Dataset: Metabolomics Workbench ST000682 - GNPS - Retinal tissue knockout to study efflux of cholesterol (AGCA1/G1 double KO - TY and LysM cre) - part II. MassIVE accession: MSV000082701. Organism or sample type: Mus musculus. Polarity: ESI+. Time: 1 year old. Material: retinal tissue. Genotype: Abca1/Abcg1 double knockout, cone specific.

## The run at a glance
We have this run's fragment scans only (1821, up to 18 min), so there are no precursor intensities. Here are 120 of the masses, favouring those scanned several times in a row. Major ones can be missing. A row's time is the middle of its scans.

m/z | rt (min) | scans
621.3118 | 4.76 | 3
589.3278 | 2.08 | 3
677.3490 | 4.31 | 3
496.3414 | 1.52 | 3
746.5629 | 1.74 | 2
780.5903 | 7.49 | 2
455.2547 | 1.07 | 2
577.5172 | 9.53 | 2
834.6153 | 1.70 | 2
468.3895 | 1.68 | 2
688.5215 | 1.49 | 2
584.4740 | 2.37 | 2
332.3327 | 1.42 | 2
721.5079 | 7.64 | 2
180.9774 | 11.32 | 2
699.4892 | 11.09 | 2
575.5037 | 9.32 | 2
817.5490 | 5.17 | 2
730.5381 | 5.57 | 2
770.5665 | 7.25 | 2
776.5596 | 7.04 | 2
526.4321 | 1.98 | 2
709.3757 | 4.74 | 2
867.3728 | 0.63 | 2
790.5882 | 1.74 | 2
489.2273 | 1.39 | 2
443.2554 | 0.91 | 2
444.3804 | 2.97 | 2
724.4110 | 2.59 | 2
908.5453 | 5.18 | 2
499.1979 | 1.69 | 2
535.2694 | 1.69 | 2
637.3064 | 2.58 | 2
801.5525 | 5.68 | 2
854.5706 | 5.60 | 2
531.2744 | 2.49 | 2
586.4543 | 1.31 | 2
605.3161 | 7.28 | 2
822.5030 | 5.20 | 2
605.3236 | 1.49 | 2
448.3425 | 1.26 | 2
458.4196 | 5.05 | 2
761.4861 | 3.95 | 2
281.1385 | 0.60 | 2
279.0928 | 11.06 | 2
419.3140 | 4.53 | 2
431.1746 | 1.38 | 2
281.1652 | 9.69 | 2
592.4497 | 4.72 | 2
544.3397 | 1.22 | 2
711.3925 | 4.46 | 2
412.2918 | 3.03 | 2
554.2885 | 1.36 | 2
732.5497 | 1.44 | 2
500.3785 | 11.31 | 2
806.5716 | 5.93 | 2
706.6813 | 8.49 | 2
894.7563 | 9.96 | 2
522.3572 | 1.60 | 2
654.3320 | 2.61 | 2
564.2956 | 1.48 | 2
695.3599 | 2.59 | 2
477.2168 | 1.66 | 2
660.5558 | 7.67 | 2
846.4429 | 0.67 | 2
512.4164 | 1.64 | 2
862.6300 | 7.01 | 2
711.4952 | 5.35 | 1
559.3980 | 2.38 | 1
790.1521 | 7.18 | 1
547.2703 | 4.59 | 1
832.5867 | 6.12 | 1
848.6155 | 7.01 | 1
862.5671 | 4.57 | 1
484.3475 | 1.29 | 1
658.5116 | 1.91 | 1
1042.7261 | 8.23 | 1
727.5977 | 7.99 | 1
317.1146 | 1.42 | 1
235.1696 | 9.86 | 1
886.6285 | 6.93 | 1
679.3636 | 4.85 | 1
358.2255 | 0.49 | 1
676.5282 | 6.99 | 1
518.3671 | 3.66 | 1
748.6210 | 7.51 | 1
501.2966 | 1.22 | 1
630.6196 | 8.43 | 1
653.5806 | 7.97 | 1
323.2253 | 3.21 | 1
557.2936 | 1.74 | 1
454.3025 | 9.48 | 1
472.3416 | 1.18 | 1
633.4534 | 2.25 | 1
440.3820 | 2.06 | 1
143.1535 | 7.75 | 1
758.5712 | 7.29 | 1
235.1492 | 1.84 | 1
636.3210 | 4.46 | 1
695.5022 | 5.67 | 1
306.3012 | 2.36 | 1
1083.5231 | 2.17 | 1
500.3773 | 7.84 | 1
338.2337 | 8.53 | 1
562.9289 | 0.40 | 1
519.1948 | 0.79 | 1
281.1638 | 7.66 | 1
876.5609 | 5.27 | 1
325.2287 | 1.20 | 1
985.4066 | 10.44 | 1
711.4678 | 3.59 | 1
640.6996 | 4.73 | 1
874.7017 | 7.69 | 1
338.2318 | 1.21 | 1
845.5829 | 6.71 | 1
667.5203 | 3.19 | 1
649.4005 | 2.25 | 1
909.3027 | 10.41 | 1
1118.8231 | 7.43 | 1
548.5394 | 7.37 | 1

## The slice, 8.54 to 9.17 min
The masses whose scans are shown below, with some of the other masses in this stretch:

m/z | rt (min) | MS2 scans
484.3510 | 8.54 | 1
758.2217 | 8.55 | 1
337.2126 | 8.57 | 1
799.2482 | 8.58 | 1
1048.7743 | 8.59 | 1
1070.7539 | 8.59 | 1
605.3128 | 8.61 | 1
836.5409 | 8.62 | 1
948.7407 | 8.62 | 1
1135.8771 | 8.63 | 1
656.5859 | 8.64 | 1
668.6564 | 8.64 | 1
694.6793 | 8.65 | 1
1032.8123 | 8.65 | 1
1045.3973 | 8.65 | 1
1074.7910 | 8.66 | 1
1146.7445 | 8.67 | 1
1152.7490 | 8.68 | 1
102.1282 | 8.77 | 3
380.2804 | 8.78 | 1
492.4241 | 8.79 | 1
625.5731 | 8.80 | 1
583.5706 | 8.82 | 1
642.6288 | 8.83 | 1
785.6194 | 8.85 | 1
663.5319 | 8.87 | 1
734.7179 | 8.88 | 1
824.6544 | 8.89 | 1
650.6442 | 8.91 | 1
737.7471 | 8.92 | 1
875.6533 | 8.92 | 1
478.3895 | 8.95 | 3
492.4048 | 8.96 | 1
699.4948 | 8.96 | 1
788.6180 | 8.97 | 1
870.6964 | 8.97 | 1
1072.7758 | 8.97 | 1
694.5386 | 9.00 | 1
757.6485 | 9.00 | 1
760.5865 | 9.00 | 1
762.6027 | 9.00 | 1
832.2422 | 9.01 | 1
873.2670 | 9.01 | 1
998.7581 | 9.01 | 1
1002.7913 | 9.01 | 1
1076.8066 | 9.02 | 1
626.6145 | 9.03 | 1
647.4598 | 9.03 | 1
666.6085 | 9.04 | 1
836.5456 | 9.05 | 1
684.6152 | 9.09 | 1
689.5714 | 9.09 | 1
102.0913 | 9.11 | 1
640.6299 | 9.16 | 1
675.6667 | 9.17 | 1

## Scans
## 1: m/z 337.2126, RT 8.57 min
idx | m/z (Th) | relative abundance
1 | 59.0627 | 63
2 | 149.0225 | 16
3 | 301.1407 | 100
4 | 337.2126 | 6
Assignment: Reads as metal adduct ion. (p = 0.54)

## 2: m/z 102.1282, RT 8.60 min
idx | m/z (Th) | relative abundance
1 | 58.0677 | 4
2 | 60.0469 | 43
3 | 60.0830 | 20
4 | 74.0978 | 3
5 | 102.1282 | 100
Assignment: Tentative composition C6H16N+.

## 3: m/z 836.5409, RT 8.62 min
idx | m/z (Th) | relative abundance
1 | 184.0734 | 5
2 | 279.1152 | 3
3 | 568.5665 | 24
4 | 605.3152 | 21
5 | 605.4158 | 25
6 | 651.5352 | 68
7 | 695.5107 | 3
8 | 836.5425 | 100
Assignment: Fragments are those of a phosphatidylserine. Mass fits PS 40:6, C46H78NO10P, as [M+H]+.
Peak formulas, by exact mass:
m/z 568.5665 C36H74NO3+
m/z 605.4158 C32H62O8P+
m/z 836.5425 C46H79NO10P+ (precursor)

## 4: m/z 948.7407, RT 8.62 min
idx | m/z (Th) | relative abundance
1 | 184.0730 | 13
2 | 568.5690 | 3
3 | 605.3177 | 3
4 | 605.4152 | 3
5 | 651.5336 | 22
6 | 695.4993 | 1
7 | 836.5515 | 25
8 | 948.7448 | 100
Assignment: Tentative composition C56H103NO8P+. This scan alone may not settle the call. (p = 0.80).
Peak formulas, by exact mass:
m/z 184.0730 C5H15NO4P+
m/z 568.5690 C36H74NO3+
m/z 605.4152 C32H62O8P+
m/z 695.4993 C40H72O7P+
m/z 948.7448 C56H103NO8P+ (precursor)

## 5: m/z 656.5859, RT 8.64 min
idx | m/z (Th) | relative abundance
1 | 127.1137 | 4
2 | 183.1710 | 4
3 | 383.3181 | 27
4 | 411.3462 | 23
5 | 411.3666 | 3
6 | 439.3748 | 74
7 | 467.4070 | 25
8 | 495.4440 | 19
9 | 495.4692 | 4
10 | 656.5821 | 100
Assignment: triacylglycerol; TG 36:0; C39H74O6; [M+NH4]+.
Peak formulas, by exact mass:
m/z 411.3462 C25H47O4+
m/z 467.4070 C29H55O4+
m/z 656.5821 C39H78NO6+ (precursor)

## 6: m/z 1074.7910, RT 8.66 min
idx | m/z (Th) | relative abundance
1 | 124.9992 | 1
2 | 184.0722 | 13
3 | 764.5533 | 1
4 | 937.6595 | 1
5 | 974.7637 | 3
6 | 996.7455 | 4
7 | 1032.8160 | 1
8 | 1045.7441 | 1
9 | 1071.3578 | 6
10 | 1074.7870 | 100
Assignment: Tentatively the lipid PC 58:12 (C66H108NO8P, [M+H]+). Another ion of the same compound would help confirm this. (p = 0.64).
Peak formulas, by exact mass:
m/z 124.9992 C2H6O4P+
m/z 184.0722 C5H15NO4P+
m/z 974.7637 C65H100NO5+
m/z 996.7455 C60H103NO8P+
m/z 1074.7870 C66H109NO8P+ (precursor)

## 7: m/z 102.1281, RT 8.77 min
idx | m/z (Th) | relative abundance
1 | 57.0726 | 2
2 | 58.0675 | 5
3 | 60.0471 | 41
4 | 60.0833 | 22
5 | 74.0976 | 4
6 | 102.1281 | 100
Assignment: Tentative composition C6H16N+.

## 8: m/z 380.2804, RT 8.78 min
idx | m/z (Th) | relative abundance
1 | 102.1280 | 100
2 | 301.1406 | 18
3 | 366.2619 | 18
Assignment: Candidate ion formulas, none certain: C22H38NO4+ 0.75. If right, neutral C22H37NO4, [M+H]+. Under C22H38NO4+: assigned product ions: 366.2619 C21H36NO4+, 102.1280 C6H16N+.

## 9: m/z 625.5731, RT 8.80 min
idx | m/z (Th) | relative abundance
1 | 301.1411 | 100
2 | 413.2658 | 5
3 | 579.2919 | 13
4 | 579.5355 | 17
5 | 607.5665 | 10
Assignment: The ion is C39H77O5+.

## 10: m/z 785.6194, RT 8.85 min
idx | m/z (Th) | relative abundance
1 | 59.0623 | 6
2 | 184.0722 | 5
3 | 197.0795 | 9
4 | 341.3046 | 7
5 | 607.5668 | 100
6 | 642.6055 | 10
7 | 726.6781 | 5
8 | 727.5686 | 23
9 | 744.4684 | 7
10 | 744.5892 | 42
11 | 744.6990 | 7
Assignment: Tentative composition C44H86N2O7P+. This scan alone may not settle the call. (p = 0.72).
Peak formulas, by exact mass:
m/z 341.3046 C21H41O3+
m/z 744.5892 C42H83NO7P+

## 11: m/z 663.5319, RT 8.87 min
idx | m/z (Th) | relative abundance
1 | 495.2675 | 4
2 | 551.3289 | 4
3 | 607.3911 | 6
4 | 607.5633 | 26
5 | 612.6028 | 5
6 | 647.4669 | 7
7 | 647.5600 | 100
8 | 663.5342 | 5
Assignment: Tentative composition C39H76KO5+. Another ion of the same compound would help confirm this. Much of the strong signal is not assigned to this ion.

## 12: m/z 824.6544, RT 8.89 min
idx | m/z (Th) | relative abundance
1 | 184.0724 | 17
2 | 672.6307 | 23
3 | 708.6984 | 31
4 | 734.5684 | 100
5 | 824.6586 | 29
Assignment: Tentative composition C48H91NO7P+. Much of the strong signal is not assigned to this ion.

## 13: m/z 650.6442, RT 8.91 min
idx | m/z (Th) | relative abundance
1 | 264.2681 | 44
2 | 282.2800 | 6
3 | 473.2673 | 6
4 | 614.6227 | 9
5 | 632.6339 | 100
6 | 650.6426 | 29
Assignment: Level 3: Cer 18:1;O2/24:0 | C42H83NO3 | [M+H]+.
Peak formulas, by exact mass:
m/z 264.2681 C18H34N+
m/z 282.2800 C18H36NO+
m/z 614.6227 C42H80NO+
m/z 632.6339 C42H82NO2+
m/z 650.6426 C42H84NO3+ (precursor)

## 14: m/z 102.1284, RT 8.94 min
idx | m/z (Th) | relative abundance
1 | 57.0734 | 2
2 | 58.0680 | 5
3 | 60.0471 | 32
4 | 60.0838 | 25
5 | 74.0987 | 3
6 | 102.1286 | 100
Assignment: Tentative composition C6H16N+.

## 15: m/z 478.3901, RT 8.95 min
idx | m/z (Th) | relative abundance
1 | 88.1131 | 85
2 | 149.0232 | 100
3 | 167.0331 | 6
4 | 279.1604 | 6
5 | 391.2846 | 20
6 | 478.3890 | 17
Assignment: Tentative composition C29H52NO4+. (p = 0.83).
Peak formulas, by exact mass:
m/z 149.0232 C8H5O3+
m/z 167.0331 C8H7O4+
m/z 279.1604 C16H23O4+
m/z 391.2846 C24H39O4+
m/z 478.3890 C29H52NO4+ (precursor)

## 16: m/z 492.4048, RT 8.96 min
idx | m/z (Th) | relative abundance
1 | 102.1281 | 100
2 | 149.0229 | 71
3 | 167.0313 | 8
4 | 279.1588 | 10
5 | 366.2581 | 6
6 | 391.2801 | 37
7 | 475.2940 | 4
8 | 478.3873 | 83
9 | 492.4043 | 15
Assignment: The ion is C30H54NO4+. (p = 0.93).
Peak formulas, by exact mass:
m/z 102.1281 C6H16N+
m/z 149.0229 C8H5O3+
m/z 279.1588 C16H23O4+
m/z 478.3873 C29H52NO4+
m/z 492.4043 C30H54NO4+ (precursor)

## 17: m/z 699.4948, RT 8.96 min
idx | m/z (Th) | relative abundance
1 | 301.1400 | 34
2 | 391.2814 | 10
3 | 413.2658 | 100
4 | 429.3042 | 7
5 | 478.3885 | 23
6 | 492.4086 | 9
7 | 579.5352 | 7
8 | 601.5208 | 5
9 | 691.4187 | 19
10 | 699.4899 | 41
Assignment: Tentative composition C37H73NaO8P+. (p = 0.58).
Peak formulas, by exact mass:
m/z 391.2814 C22H40NaO4+
m/z 413.2658 C19H42O7P+
m/z 579.5352 C35H72NaO4+
m/z 699.4899 C37H73NaO8P+ (precursor)

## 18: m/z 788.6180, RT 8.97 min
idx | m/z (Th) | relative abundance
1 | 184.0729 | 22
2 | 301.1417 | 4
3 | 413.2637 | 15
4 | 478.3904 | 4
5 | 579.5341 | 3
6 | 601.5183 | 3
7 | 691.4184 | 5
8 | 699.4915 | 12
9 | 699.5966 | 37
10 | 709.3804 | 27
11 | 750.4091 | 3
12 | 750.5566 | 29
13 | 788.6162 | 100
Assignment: PC 36:1, C44H86NO8P, [M+H]+; phosphatidylcholine by its class-specific fragments.
Peak formulas, by exact mass:
m/z 184.0729 C5H15NO4P+
m/z 478.3904 C29H52NO4+
m/z 579.5341 C37H71O4+
m/z 788.6162 C44H87NO8P+ (precursor)

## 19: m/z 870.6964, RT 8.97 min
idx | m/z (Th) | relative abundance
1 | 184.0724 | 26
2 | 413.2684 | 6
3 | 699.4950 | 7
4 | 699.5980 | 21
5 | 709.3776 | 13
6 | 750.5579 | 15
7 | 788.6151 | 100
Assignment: Probably PC 42:2, C50H96NO8P, as [M+H]+. (p = 0.77).
Peak formulas, by exact mass:
m/z 184.0724 C5H15NO4P+
m/z 699.4950 C39H72O8P+
m/z 788.6151 C44H87NO8P+

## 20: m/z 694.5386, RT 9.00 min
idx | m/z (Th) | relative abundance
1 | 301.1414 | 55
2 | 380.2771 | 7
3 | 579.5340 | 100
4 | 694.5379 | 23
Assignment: The ion is C37H77NO8P+.

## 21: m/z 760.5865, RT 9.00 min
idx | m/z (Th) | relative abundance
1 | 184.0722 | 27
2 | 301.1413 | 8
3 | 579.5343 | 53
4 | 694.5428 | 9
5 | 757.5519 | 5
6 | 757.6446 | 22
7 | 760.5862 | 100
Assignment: Tentative composition C42H83NO8P+. (p = 0.60).
Peak formulas, by exact mass:
m/z 301.1413 C11H26O7P+
m/z 579.5343 C37H71O4+
m/z 760.5862 C42H83NO8P+ (precursor)

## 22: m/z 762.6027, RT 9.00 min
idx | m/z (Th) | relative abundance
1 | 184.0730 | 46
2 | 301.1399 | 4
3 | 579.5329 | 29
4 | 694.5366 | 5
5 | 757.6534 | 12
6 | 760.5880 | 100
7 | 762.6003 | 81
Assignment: The ion is C42H85NO8P+.

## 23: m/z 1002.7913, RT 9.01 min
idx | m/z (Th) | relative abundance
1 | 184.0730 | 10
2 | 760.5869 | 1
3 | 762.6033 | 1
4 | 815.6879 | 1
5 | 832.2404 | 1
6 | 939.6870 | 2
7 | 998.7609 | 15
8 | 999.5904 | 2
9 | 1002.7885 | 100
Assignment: Tentative composition C60H109NO8P+. This scan alone may not settle the call.

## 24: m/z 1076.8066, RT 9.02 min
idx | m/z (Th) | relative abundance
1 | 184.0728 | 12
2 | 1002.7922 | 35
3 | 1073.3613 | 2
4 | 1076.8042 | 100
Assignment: Tentative composition C66H111NO8P+.

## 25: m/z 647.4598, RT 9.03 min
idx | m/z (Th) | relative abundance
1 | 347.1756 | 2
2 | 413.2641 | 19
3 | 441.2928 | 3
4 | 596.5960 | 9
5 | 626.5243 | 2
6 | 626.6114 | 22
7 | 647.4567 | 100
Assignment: Tentative composition C42H64O3P+. The call may need more than this one scan.

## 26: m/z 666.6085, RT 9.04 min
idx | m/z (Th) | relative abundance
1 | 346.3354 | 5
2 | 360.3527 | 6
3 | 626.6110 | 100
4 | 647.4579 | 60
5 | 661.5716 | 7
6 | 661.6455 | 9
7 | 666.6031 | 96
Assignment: Reads as inorganic or metal-containing ion. (p = 0.80)

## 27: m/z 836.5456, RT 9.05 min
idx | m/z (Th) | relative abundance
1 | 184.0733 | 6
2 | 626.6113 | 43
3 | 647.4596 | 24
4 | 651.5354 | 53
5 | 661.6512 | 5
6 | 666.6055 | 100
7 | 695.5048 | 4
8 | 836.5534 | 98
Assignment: PS 40:6, C46H78NO10P, [M+H]+; phosphatidylserine by its class-specific fragments.

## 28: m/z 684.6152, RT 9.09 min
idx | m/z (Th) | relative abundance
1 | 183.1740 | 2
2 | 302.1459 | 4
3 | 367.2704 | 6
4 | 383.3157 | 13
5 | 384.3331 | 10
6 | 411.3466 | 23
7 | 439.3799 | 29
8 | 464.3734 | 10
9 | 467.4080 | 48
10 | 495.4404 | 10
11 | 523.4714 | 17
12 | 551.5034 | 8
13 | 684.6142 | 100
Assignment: triacylglycerol; TG 38:0; C41H78O6; [M+NH4]+.
Peak formulas, by exact mass:
m/z 183.1740 C12H23O+
m/z 367.2704 C21H37NO4+•
m/z 383.3157 C23H43O4+
m/z 411.3466 C25H47O4+
m/z 439.3799 C27H51O4+
m/z 467.4080 C29H55O4+
m/z 495.4404 C31H59O4+
m/z 523.4714 C33H63O4+
m/z 551.5034 C35H67O4+
m/z 684.6142 C41H82NO6+ (precursor)

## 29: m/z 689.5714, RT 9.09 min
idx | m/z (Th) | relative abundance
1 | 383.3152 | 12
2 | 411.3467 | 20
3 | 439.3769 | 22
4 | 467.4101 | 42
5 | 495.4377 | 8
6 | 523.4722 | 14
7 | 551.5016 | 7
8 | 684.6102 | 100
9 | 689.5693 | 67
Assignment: Appears at about the same time as scan 28, and the two masses fit one molecule, C41H78O6, as [M+NH4]+ there and [M+Na]+ here. The ion is then C41H78NaO6+.
Peak formulas, by exact mass:
m/z 467.4101 C29H55O4+
m/z 495.4377 C29H60NaO4+
m/z 689.5693 C41H78NaO6+ (precursor)

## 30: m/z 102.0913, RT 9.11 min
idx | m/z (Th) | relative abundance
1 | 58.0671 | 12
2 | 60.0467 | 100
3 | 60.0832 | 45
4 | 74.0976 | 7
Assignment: Tentative composition C5H12NO+.

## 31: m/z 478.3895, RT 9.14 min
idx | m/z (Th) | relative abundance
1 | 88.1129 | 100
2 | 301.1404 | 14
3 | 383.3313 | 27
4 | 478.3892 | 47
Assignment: Tentative composition C29H52NO4+. (p = 0.85).
Peak formulas, by exact mass:
m/z 88.1129 C5H14N+
m/z 383.3313 C27H43O+
m/z 478.3892 C29H52NO4+ (precursor)

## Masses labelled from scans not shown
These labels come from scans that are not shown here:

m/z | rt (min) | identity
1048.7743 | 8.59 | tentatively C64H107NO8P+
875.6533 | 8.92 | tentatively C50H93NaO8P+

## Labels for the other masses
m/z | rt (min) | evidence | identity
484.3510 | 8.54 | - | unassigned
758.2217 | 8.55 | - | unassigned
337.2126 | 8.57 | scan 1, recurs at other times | probably a metal adduct ion (perhaps background, or a peak's tail)
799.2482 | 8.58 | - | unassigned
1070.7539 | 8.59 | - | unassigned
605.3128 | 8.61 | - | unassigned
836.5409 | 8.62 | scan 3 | PS 40:6, C46H78NO10P [M+H]+
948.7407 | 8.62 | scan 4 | tentatively C56H103NO8P+
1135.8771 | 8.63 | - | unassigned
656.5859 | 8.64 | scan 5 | TG 36:0, C39H74O6 [M+NH4]+
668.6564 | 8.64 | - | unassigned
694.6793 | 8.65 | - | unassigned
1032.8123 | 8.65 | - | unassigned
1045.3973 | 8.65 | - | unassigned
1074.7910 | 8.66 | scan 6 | tentatively PC 58:12, C66H108NO8P [M+H]+
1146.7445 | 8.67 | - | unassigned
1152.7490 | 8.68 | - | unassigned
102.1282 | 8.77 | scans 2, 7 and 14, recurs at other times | tentatively C6H16N+ (perhaps background, or a peak's tail)
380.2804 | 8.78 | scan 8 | unassigned
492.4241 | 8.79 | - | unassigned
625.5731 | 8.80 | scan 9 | probably C39H77O5+
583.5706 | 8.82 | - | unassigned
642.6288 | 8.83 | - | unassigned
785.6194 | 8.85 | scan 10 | tentatively C44H86N2O7P+
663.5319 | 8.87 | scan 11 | tentatively C39H76KO5+ (the spectrum may be mixed)
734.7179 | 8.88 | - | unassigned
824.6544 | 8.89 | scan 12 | tentatively C48H91NO7P+ (the spectrum may be mixed)
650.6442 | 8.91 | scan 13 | Cer 18:1;O2/24:0, C42H83NO3 [M+H]+
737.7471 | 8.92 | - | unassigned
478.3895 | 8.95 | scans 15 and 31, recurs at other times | tentatively C29H52NO4+ (perhaps background, or a peak's tail)
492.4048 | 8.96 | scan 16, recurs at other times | C30H54NO4+ (perhaps background, or a peak's tail)
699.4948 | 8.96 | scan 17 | tentatively C37H73NaO8P+
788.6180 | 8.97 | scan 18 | PC 36:1, C44H86NO8P [M+H]+
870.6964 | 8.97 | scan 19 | likely PC 42:2, C50H96NO8P [M+H]+
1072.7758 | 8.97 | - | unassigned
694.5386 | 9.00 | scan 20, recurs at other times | probably C37H77NO8P+ (perhaps background, or a peak's tail)
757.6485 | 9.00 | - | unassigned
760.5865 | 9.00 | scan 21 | tentatively C42H83NO8P+
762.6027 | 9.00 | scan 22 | probably C42H85NO8P+
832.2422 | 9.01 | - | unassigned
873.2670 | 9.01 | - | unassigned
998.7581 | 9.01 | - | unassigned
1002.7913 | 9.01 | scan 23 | tentatively C60H109NO8P+
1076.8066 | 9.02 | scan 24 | tentatively C66H111NO8P+
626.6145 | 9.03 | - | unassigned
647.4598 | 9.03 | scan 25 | tentatively C42H64O3P+
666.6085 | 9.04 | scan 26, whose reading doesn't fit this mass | unassigned
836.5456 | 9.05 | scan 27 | PS 40:6, C46H78NO10P [M+H]+
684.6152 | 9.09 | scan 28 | TG 38:0, C41H78O6 [M+NH4]+
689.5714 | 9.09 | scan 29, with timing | probably [M+Na]+ of the molecule that gives 684.6152 (TG 38:0)
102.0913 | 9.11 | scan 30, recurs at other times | tentatively C5H12NO+ (perhaps background, or a peak's tail)
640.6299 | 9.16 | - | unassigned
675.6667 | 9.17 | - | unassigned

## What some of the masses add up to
- At 9.09 min, 2 masses probably come from one molecule, TG 38:0 (C41H78O6): 684.6152 [M+NH4]+ and 689.5714 [M+Na]+.